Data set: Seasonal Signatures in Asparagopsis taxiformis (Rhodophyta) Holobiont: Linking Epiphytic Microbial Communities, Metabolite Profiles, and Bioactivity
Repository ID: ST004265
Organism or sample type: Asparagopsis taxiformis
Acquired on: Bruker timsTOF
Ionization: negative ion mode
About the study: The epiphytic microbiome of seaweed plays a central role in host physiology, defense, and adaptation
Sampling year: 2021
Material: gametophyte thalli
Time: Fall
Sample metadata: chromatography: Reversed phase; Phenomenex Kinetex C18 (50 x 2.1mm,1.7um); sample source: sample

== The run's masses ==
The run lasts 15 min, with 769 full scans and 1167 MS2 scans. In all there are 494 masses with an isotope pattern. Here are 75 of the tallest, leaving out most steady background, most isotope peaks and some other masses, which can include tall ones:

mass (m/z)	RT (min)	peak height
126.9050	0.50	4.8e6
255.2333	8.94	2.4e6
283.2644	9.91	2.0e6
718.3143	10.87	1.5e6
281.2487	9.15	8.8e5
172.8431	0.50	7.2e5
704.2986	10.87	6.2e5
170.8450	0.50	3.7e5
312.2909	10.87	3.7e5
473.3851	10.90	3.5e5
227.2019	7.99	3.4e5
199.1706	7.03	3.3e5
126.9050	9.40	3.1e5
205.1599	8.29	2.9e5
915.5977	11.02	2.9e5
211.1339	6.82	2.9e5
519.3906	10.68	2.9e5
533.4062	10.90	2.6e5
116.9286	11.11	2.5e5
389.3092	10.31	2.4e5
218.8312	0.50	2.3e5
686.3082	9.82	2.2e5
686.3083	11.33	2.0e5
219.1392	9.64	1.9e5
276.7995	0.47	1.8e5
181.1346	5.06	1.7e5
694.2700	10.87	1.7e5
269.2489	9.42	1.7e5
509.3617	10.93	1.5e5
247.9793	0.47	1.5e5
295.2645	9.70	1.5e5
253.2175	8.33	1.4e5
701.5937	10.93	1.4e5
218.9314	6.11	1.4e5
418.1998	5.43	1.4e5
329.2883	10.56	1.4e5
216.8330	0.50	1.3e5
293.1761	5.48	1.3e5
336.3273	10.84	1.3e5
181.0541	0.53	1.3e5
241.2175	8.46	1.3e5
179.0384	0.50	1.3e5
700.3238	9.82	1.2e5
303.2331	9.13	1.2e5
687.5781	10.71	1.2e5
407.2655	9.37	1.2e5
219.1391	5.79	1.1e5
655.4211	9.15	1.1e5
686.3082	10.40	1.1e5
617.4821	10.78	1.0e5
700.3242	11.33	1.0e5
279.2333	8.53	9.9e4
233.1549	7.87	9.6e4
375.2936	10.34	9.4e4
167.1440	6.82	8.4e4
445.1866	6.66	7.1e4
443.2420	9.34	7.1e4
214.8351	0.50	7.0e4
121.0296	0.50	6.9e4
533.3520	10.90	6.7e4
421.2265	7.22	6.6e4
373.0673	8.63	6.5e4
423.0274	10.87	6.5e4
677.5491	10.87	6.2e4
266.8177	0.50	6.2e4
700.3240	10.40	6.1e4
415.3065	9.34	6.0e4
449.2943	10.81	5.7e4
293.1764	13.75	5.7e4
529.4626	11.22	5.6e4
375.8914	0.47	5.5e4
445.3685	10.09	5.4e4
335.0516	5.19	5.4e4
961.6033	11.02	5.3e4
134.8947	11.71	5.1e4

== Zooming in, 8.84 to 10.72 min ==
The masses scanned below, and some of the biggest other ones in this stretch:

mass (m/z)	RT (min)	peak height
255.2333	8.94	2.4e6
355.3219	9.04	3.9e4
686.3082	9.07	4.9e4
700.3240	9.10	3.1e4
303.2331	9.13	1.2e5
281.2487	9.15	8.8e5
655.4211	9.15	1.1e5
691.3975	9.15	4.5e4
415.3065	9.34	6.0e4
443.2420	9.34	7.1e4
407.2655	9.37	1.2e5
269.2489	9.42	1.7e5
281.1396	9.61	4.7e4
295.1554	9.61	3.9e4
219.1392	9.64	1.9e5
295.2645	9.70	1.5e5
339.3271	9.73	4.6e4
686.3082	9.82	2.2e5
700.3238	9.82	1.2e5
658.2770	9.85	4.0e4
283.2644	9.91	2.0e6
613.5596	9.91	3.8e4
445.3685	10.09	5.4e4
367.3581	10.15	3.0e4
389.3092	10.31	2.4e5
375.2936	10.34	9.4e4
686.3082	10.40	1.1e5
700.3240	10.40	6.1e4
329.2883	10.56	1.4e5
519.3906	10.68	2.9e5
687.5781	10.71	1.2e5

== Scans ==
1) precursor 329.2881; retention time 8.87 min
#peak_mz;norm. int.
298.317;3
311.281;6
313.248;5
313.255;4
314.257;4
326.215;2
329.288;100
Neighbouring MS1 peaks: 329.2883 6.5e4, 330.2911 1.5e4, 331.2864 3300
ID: Best ion formula, uncertain: C20H41OS-. This scan alone may not settle the call.

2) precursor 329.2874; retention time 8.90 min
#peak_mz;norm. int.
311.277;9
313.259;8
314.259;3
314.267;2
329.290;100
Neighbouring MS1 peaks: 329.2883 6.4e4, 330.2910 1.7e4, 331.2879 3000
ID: Best ion formula, uncertain: C20H41OS-. This scan alone may not settle the call.

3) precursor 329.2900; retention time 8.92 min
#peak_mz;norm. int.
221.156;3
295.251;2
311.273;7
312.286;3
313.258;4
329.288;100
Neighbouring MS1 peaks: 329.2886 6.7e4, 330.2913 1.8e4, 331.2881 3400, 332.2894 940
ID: Best ion formula, uncertain: C20H41OS-. This scan alone may not settle the call.

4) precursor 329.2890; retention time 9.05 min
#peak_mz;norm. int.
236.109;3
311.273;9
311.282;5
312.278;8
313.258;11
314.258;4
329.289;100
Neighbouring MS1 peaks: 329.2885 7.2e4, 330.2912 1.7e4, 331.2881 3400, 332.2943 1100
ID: Best ion formula, uncertain: C20H41OS-. This scan alone may not settle the call.

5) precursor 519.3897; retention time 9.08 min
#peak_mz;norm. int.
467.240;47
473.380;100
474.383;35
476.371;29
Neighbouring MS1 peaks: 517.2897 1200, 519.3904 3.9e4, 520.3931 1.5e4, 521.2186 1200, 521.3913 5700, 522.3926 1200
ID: Best ion formula, uncertain: C28H55O8-. This scan alone may not settle the call.

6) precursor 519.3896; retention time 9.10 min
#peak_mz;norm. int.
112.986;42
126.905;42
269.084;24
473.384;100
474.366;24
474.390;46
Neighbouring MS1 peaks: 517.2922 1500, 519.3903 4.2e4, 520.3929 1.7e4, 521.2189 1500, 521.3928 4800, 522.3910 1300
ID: Composition C28H55O8-; not identified further. This scan alone may not settle the call.

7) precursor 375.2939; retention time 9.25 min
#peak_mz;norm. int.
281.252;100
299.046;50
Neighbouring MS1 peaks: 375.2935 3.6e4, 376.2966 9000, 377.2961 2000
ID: Best ion formula, uncertain: C21H43O3S-. Another ion of the same compound would help confirm this.

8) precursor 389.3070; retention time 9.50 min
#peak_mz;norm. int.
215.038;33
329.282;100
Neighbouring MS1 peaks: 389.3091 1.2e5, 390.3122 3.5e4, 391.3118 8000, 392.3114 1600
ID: Best ion formula, uncertain: C25H41O3-. This scan alone may not settle the call.

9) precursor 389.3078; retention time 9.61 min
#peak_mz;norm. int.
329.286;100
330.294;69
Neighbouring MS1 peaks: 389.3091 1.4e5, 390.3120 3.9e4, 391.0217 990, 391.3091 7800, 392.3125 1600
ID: Composition C25H41O3-; not identified further. This scan alone may not settle the call. (p = 0.96).
Ranked candidates for C23H38O [M+CH3COO]-: 3-heptadec-7-enylphenol, CCCCCCCCCC=CCCCCCCc1cccc(O)c1: 16%; not listed: 84%
Peak assignments: 330.294: C23H38O-•; 329.286: C23H37O- (C2H4O2 lost)

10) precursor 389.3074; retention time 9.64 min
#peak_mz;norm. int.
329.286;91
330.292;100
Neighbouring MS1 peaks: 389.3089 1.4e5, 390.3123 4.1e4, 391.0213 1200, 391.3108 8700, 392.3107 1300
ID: Composition C25H41O3-; not identified further. This scan alone may not settle the call. (p = 0.96).
Ranked candidates for C23H38O [M+CH3COO]-: 3-heptadec-7-enylphenol, CCCCCCCCCC=CCCCCCCc1cccc(O)c1: 16%; not listed: 84%
Peak assignments: 330.292: C23H38O-•; 329.286: C23H37O- (C2H4O2 lost)

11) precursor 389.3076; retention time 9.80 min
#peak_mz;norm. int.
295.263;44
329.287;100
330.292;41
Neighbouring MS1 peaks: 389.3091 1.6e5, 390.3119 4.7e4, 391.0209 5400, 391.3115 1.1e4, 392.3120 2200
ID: Composition C25H41O3-; not identified further. This scan alone may not settle the call.

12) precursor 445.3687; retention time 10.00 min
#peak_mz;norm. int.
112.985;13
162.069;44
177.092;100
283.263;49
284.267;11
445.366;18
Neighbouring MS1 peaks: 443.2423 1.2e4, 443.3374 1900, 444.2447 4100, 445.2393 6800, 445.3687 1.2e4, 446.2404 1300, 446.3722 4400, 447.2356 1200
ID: [M-H]- of C29H50O3; a weak lead is Tocopherylquinone, CC1=C(C)C(=O)C(CCC(C)(O)CCCC(C)CCCC(C)CCCC(C)C)=C(C)C1=O or something close to it. (p = 0.70). Likely class: Prenol lipids.
Peak assignments: 445.366: C29H49O3- precursor; 177.092: C11H13O2-; 162.069: C10H10O2-•

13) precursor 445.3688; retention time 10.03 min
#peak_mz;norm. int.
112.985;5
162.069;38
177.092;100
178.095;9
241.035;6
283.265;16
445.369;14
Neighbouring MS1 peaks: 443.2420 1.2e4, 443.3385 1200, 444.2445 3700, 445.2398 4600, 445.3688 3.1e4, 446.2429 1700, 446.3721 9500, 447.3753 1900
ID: [M-H]- of C29H50O3; probably Tocopherylquinone, CC1=C(C)C(=O)C(CCC(C)(O)CCCC(C)CCCC(C)CCCC(C)C)=C(C)C1=O or a near isomer. (p = 0.71).
Peak assignments: 445.369: C29H49O3- precursor; 283.265: C18H35O2-; 177.092: C11H13O2-; 162.069: C10H10O2-•

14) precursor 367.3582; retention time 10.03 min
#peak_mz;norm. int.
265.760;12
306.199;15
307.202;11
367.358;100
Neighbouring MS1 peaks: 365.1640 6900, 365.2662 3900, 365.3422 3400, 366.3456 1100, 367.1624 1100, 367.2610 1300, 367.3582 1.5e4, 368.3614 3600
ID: Composition C24H47O2-; not identified further.

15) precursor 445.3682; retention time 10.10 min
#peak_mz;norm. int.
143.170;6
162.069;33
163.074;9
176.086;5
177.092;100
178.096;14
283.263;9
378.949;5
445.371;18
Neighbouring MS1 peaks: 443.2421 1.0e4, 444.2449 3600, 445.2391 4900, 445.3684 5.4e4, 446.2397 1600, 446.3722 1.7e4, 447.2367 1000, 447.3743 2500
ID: [M-H]- of C29H50O3; probably Tocopherylquinone, CC1=C(C)C(=O)C(CCC(C)(O)CCCC(C)CCCC(C)CCCC(C)C)=C(C)C1=O or a near isomer. (p = 0.71).
Peak assignments: 445.371: C29H49O3- precursor; 283.263: C18H35O2-; 177.092: C11H13O2-; 162.069: C10H10O2-•

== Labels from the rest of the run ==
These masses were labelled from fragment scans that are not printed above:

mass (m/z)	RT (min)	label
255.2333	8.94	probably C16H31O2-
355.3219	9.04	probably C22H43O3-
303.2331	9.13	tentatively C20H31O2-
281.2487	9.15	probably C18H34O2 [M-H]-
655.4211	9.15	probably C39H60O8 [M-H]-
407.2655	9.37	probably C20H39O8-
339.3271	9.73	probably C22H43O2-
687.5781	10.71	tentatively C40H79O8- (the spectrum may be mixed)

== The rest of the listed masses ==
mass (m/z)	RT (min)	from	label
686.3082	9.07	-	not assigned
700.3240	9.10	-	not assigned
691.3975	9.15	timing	probably [M+Cl]- of the molecule that gives 655.4211 (C39H60O8)
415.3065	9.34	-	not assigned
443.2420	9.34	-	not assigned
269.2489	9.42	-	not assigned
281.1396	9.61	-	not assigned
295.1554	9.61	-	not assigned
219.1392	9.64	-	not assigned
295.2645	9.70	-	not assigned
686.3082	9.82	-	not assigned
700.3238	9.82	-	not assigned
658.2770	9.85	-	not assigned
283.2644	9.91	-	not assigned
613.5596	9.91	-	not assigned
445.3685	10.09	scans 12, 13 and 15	likely Tocopherylquinone or an isomer, C29H50O3 [M-H]-
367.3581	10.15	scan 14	probably C24H47O2-
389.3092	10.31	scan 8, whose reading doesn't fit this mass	not assigned
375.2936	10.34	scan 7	tentatively C21H43O3S-
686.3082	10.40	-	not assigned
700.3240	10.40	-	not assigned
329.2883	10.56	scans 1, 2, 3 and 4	tentatively C20H41OS-
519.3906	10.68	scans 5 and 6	tentatively C28H55O8-

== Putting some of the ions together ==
- At 9.15 min, 2 masses probably come from one molecule, C39H60O8: 655.4211 [M-H]- and 691.3975 [M+Cl]-.